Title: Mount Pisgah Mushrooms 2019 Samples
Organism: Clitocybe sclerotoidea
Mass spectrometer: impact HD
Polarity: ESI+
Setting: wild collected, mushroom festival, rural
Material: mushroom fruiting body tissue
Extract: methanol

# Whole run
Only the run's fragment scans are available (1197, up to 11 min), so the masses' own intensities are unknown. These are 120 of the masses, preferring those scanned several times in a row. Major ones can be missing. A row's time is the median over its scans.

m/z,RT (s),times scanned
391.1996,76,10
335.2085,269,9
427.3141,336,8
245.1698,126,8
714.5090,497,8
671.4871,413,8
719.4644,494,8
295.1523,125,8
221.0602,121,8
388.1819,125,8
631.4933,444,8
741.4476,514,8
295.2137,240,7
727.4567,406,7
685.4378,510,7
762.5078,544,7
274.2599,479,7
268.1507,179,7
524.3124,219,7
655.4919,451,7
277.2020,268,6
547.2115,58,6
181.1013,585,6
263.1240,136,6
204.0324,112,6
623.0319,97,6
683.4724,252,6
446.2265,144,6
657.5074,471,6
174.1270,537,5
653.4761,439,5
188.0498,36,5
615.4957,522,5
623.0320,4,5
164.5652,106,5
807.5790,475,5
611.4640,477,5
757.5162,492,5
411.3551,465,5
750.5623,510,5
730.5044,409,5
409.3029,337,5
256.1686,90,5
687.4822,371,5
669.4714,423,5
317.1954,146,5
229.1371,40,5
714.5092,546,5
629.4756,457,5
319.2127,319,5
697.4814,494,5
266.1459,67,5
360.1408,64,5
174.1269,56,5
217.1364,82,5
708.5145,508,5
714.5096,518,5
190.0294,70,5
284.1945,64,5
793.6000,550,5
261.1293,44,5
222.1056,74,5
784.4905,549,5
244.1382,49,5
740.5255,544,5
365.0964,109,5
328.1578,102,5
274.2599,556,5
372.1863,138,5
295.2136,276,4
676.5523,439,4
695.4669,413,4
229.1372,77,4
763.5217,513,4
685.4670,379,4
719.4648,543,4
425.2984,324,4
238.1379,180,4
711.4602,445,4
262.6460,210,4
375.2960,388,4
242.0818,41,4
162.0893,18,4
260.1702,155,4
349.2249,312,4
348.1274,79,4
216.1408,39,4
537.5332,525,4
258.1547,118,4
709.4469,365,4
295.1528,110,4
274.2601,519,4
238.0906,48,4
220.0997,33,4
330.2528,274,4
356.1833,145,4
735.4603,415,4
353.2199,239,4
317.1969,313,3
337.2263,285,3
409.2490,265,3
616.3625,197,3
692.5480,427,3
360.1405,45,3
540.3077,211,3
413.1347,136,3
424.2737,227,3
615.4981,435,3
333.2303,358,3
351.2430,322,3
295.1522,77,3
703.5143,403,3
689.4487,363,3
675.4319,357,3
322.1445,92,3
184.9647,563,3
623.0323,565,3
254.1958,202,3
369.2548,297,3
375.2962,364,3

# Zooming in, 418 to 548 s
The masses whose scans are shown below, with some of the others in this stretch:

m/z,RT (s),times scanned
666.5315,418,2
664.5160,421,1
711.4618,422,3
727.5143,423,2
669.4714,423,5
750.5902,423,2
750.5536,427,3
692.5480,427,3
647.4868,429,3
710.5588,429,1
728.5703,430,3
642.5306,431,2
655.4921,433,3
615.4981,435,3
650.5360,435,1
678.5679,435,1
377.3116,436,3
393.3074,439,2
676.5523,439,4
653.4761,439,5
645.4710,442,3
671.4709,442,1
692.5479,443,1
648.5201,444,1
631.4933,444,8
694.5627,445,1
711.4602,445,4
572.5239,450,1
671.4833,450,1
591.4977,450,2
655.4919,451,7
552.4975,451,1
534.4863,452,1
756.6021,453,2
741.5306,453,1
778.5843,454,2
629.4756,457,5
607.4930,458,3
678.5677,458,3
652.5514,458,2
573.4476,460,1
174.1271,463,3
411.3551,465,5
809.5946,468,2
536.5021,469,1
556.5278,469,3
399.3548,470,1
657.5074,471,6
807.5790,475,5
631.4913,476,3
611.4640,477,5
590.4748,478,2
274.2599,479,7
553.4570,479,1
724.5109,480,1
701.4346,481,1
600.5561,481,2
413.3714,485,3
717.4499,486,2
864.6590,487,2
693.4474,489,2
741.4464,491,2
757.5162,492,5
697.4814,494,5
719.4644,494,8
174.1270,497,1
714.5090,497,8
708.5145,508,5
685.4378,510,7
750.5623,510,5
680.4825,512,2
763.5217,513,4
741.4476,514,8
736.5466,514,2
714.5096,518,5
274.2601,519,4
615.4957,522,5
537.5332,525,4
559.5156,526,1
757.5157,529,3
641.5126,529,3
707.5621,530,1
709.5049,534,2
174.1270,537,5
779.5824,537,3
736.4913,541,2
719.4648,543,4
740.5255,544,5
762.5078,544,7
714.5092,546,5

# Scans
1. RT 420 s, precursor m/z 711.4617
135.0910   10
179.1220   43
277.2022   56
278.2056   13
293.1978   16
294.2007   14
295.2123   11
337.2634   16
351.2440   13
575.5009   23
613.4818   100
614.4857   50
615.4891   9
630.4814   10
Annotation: Neutral losses: H3PO4 to 613.4818. Small ions: 135.0910 C8H11N2+.

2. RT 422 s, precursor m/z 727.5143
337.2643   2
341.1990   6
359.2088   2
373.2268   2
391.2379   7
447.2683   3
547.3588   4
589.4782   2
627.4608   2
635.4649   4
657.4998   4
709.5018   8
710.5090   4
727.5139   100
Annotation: Neutral losses: H2O to 709.5018.

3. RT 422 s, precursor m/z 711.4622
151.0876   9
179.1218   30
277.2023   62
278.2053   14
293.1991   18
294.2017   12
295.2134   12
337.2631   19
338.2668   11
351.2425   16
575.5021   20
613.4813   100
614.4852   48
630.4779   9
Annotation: Neutral losses: H3PO4 to 613.4813.

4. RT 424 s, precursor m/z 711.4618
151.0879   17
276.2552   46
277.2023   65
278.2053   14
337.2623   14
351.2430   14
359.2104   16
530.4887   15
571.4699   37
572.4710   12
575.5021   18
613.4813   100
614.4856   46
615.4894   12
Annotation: Neutral losses: H3PO4 to 613.4813.

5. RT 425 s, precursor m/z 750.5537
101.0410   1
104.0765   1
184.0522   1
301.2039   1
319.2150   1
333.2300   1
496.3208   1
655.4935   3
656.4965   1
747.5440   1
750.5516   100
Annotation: Tentative composition C41H77NNaO9+. A better scan would help confirm this.
Peaks: 750.5516: C41H77NNaO9+ (precursor); 333.2300: C20H31NO3+•; 319.2150: C19H29NO3+•; 301.2039: C19H27NO2+•; 184.0522: C12H8O2+•

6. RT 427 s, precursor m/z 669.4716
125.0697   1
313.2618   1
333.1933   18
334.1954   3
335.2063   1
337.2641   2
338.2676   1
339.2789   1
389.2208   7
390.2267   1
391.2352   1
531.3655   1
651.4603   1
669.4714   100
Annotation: Unknown.

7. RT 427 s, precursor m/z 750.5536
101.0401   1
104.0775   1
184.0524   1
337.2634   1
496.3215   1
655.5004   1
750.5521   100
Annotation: Tentative composition C41H77NNaO9+. A better scan would help confirm this.

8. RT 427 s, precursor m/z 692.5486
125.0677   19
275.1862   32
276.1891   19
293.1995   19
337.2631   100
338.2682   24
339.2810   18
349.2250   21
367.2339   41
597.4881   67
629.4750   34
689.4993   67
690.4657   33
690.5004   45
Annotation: Tentative composition C41H74NO7+. This ion alone may not settle the call.

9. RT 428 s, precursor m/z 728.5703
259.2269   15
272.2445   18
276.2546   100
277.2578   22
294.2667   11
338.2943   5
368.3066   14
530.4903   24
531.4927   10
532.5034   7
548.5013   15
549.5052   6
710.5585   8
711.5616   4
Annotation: Likely the lipid HexCer 35:2;O3 (C41H77NO9, [M+H]+). A better scan would help confirm this.
Peaks: 710.5585: C41H76NO8+ loss of H2O; 548.5013: C35H66NO3+; 368.3066: C26H40O+•; 276.2546: C15H34NO3+; 259.2269: C15H31O3+

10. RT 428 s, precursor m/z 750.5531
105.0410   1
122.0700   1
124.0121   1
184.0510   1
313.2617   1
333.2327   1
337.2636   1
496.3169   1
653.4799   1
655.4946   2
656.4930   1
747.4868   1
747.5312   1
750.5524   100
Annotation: Appears at about the same time as scan 9, and together they fit one molecule, C41H77NO9, as [M+H]+ there and [M+Na]+ here. So this ion is probably C41H77NNaO9+.

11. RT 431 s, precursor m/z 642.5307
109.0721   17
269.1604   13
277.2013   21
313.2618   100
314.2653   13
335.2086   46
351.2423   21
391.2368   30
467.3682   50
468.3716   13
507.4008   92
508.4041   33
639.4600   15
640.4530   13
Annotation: Unassigned.

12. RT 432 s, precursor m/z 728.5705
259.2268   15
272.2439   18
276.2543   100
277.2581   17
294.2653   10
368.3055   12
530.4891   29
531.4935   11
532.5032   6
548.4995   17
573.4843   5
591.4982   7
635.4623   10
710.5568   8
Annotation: Tentative composition C41H78NO9+. A better scan would help confirm this.
Peaks: 710.5568: C41H76NO8+ loss of H2O; 591.4982: C37H67O5+; 368.3055: C26H40O+•; 276.2543: C15H34NO3+; 259.2268: C15H31O3+

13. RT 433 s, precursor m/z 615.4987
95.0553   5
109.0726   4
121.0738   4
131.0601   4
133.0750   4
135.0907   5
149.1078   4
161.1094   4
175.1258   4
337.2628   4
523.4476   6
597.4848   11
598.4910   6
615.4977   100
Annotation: Neutral losses: H2O to 597.4848. Small ions: 149.1078 C9H13N2+, 131.0601 C8H7N2+.

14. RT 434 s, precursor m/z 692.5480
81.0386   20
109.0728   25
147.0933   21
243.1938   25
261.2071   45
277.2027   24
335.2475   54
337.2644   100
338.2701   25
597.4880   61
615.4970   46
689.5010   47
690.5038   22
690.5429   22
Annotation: Tentative composition C41H74NO7+. This ion alone may not settle the call.

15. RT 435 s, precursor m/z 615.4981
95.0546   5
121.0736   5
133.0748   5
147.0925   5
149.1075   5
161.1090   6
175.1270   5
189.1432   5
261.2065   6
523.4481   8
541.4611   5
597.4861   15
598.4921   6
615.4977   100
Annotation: Neutral losses: H2O to 597.4861. Small ions: 149.1075 C9H13N2+.

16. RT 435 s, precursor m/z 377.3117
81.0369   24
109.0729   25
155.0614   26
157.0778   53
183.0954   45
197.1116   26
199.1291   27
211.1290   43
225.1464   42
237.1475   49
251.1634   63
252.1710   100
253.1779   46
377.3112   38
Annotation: Not annotated.

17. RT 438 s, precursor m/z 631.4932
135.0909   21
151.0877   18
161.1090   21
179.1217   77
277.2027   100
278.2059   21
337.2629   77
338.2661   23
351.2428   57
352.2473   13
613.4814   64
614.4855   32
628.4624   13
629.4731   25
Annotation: Neutral losses: H2O to 613.4814. Small ions: 135.0909 C8H11N2+.

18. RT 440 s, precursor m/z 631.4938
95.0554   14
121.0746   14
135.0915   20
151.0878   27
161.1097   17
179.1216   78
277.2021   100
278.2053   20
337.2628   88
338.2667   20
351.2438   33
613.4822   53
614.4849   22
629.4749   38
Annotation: Neutral losses: H2O to 613.4822. Small ions: 135.0915 C8H11N2+.

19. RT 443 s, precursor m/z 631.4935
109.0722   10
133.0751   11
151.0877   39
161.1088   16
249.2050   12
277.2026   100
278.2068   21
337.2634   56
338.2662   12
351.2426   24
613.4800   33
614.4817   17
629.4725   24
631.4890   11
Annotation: Neutral losses: H2O to 613.4800.

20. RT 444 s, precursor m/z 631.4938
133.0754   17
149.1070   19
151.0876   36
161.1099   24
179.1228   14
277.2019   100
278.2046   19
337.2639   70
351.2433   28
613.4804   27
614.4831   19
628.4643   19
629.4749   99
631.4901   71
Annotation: Neutral losses: H2O to 613.4804. Small ions: 149.1070 C9H13N2+, 133.0754 C8H9N2+.

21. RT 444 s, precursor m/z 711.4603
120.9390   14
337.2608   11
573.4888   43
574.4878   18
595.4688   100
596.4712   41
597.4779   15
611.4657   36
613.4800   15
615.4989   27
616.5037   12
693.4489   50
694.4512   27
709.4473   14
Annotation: Neutral losses: H2O to 693.4489, H3PO4 to 613.4800.

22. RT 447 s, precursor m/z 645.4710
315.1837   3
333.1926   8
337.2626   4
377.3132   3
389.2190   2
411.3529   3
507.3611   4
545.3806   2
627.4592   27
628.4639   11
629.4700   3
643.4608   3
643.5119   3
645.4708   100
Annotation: Neutral losses: H2O to 627.4592.

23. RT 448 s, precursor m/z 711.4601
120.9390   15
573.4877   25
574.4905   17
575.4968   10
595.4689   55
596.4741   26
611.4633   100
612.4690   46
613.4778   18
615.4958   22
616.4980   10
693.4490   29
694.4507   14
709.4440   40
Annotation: Neutral losses: H2O to 693.4490.

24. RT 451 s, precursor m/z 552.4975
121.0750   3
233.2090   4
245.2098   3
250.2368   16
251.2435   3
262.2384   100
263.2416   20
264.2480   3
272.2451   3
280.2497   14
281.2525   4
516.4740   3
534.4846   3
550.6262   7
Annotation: Candidate ion formulas, none certain: C34H66NO4+ 0.27.

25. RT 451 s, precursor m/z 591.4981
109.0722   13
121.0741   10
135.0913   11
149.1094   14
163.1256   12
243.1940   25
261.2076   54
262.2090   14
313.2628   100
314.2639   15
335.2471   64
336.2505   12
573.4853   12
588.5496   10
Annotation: Neutral losses: H2O to 573.4853. Small ions: 135.0913 C8H11N2+.

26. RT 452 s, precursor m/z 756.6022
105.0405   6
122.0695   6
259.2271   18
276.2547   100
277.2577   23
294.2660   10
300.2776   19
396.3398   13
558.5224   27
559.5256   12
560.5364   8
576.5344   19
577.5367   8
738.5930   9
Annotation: Likely the lipid HexCer 37:2;O3 (C43H81NO9, [M+H]+). A better scan would help confirm this.
Peaks: 576.5344: C37H70NO3+; 558.5224: C37H68NO2+; 396.3398: C28H44O+•; 276.2547: C15H34NO3+; 259.2271: C15H31O3+

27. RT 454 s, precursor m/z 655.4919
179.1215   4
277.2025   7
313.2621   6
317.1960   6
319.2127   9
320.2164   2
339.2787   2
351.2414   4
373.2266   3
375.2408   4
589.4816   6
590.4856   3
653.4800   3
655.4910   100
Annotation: Not annotated.

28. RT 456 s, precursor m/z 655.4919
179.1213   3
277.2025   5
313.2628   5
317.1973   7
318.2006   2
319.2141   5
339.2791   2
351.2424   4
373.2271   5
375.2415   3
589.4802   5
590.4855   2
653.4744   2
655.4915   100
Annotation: Not annotated.

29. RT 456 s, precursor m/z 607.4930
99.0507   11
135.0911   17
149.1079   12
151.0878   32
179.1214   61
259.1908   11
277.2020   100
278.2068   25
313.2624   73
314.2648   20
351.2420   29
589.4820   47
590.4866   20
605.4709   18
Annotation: Neutral losses: H2O to 589.4820. Small ions: 135.0911 C8H11N2+.

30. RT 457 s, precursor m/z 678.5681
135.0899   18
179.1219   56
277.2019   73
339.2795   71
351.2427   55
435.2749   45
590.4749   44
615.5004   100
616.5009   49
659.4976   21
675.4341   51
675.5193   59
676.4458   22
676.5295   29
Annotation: Not annotated.

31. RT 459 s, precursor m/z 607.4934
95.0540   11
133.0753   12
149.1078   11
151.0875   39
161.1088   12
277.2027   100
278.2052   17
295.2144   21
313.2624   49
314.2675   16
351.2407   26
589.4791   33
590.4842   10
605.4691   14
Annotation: Small ions: 133.0753 C8H9N2+.

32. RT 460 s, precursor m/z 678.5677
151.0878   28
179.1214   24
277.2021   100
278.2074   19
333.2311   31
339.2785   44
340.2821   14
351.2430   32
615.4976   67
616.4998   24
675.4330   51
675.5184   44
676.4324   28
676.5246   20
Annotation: No annotation.

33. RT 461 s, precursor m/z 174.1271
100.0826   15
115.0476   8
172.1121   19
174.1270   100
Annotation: Composition C12H16N+; not identified further.

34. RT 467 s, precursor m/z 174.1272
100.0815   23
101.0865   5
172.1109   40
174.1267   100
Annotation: Tentative composition C12H16N+. A better scan would help confirm this.

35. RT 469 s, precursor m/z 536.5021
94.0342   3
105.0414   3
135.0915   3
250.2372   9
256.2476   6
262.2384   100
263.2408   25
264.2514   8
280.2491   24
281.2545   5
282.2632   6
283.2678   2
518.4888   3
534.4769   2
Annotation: Candidate ion formulas, none certain: C34H66NO3+ 0.16.

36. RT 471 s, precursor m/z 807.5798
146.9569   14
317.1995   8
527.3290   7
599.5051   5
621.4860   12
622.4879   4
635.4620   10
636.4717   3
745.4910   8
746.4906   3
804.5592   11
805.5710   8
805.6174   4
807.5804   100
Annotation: Not annotated.

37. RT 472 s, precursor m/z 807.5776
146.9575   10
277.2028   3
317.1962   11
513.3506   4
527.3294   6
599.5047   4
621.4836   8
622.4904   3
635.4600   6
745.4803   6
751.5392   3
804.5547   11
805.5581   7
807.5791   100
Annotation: Unknown.

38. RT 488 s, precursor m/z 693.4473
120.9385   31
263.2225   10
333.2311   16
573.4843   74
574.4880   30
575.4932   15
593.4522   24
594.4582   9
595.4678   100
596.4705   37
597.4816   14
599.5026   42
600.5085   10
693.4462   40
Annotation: Likely formula C37H67O8P ([M+Na]+, ion C37H67NaO8P+). Class: Glycerophospholipids.
Peaks: 693.4462: C37H67NaO8P+ (precursor); 595.4678: C37H64NaO4+ loss of H3PO4; 573.4843: C35H66NaO4+; 263.2225: C14H31O4+

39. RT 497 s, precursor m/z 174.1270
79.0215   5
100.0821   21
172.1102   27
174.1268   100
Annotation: Composition C12H16N+; not identified further. A better scan would help confirm this.

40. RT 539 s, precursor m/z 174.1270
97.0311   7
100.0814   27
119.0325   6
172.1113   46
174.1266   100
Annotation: Tentative composition C12H16N+. A better scan would help confirm this.

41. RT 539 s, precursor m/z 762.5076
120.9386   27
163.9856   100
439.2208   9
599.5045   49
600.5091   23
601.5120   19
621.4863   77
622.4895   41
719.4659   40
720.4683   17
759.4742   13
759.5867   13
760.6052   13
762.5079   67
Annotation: Composition C41H74NNaO8P+; not identified further. This ion alone may not settle the call.

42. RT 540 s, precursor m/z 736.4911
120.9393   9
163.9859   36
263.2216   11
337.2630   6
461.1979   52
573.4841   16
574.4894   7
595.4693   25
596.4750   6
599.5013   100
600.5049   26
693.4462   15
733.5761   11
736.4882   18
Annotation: Tentative composition C41H71NO8P+.
Peaks: 736.4882: C41H71NO8P+ (precursor); 693.4462: C39H66O8P+ loss of C2H5N; 599.5013: C39H67O4+; 263.2216: C14H31O4+

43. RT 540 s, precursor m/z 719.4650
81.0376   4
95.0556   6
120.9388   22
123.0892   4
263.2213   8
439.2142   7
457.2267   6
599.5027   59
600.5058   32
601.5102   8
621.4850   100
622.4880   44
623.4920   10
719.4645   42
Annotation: A weak lead: PA 36:4, C39H69O8P, [M+Na]+.
Peaks: 621.4850: C39H66NaO4+ loss of H3PO4; 599.5027: C37H68NaO4+; 263.2213: C14H31O4+

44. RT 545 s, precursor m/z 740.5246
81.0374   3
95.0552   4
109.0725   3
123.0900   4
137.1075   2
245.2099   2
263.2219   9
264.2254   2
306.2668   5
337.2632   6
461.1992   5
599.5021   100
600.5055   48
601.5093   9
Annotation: Lipid: PE 36:4 (C41H74NO8P, [M+H]+). Sum composition; the individual chains are not resolved.
Peaks: 599.5021: C39H67O4+; 263.2219: C14H31O4+

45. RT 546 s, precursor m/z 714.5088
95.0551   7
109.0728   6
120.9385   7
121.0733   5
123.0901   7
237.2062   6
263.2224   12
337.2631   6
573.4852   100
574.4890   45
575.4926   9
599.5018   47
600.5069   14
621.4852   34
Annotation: [M+H]+ of PE 34:3, C39H72NO8P (rule-based lipid annotation).
Peaks: 621.4852: C34H70O7P+ loss of C5H3NO; 573.4852: C37H65O4+; 263.2224: C14H31O4+

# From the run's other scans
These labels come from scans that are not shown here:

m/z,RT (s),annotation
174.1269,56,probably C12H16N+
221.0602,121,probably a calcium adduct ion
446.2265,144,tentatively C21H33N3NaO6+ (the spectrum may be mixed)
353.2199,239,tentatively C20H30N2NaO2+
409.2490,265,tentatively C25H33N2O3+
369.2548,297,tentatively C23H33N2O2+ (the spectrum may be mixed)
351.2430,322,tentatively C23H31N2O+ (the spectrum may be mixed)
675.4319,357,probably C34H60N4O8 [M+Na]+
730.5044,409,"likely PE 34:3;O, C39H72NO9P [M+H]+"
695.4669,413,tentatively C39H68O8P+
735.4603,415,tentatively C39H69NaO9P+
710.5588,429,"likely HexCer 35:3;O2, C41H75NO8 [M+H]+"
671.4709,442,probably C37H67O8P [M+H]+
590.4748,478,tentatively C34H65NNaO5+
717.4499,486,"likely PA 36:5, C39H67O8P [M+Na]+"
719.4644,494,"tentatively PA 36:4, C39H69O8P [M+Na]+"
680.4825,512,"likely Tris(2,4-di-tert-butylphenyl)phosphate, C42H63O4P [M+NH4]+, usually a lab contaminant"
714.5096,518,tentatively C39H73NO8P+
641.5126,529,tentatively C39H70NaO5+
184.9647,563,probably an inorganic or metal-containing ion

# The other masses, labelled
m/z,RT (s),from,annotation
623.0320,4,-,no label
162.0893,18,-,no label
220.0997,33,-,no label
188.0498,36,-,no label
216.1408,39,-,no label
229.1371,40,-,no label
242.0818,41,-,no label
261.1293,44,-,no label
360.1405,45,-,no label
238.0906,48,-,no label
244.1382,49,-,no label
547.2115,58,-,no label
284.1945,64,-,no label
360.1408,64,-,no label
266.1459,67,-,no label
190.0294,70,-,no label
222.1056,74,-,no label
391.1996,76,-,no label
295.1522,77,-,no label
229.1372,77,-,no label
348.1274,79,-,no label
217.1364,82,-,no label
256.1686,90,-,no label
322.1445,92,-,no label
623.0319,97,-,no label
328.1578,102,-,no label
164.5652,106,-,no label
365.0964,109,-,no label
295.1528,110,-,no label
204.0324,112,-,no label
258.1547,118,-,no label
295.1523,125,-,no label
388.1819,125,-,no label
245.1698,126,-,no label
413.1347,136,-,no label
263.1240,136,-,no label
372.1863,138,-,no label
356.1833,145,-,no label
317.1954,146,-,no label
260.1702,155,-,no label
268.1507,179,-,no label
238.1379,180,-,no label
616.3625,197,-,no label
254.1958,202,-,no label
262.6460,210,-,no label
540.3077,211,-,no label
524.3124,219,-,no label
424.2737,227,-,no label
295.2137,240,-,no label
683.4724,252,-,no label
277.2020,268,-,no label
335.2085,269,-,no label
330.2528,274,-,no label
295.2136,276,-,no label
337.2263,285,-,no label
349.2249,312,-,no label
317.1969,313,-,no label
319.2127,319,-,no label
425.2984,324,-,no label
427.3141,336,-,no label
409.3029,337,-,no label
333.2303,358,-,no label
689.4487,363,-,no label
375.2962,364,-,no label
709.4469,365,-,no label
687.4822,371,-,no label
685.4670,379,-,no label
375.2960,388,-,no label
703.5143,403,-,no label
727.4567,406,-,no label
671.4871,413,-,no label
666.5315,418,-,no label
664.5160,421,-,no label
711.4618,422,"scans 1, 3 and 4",no label
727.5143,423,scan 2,no label
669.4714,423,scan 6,no label
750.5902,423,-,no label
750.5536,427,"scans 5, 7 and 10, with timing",probably [M+Na]+ of the molecule that gives 728.5703 (likely HexCer 35:2;O3)
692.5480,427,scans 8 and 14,tentatively C41H74NO7+
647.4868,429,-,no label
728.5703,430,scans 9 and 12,"likely HexCer 35:2;O3, C41H77NO9 [M+H]+"
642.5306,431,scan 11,no label
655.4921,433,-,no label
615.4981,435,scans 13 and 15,no label
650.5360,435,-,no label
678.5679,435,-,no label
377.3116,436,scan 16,no label
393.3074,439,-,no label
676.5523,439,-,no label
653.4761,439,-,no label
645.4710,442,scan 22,no label
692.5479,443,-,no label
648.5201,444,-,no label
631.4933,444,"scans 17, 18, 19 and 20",no label
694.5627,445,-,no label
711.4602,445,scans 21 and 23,no label
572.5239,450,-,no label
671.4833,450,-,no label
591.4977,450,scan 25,no label
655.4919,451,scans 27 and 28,no label
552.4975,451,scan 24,no label
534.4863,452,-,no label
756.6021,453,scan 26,"likely HexCer 37:2;O3, C43H81NO9 [M+H]+"
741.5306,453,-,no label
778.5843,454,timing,probably [M+Na]+ of the molecule that gives 756.6021 (likely HexCer 37:2;O3)
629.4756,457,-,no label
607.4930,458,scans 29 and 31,no label
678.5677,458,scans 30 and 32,no label
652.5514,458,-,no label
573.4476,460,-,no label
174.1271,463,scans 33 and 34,probably C12H16N+
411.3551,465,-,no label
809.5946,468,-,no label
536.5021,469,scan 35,no label
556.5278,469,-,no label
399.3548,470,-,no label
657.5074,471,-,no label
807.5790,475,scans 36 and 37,no label
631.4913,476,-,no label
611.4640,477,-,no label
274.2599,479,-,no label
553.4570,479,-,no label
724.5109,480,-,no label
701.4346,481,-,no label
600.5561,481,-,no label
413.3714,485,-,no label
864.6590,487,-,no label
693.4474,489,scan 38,probably C37H67O8P [M+Na]+
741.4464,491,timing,probably [M+2Na-H]+ of the molecule that gives 719.4644 (tentatively PA 36:4)
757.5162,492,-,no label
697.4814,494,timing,probably [M+H]+ of the molecule that gives 719.4644 (tentatively PA 36:4)
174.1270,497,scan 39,probably C12H16N+
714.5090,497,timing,probably [M+NH4]+ of the molecule that gives 719.4644 (tentatively PA 36:4)
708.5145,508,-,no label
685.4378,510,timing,"probably [M+Na]+ of the molecule that gives 680.4825 (likely Tris(2,4-di-tert-butylphenyl)phosphate), usually a lab contaminant"
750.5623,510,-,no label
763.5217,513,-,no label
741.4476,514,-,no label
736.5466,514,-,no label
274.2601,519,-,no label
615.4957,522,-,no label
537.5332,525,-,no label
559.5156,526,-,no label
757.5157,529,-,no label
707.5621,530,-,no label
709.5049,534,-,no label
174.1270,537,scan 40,tentatively C12H16N+
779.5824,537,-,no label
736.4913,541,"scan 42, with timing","tentatively C41H71NO8P+, though it may just be [M+Na]+ of the molecule that gives 714.5092 (PE 34:3)"
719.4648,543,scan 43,"tentatively PA 36:4, C39H69O8P [M+Na]+"
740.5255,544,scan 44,"PE 36:4, C41H74NO8P [M+H]+"
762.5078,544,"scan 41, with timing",probably [M+Na]+ of the molecule that gives 740.5255 (PE 36:4)
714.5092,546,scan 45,"PE 34:3, C39H72NO8P [M+H]+"
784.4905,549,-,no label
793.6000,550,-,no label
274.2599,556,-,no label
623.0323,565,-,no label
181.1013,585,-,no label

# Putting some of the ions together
- At 430 s, 2 masses probably come from one molecule, likely HexCer 35:2;O3 (C41H77NO9): 728.5703 [M+H]+ and 750.5536 [M+Na]+.
- At 453 s, 2 masses probably come from one molecule, likely HexCer 37:2;O3 (C43H81NO9): 756.6021 [M+H]+ and 778.5843 [M+Na]+.
- At 494 s, 4 masses probably come from one molecule, tentatively PA 36:4 (C39H69O8P): 719.4644 [M+Na]+, 697.4814 [M+H]+, 714.5090 [M+NH4]+ and 741.4464 [M+2Na-H]+.
- At 512 s, 2 masses probably come from one molecule, likely Tris(2,4-di-tert-butylphenyl)phosphate (C42H63O4P), usually a lab contaminant: 680.4825 [M+NH4]+ and 685.4378 [M+Na]+.
- At 544 s, 2 masses probably come from one molecule, PE 36:4 (C41H74NO8P): 740.5255 [M+H]+ and 762.5078 [M+Na]+.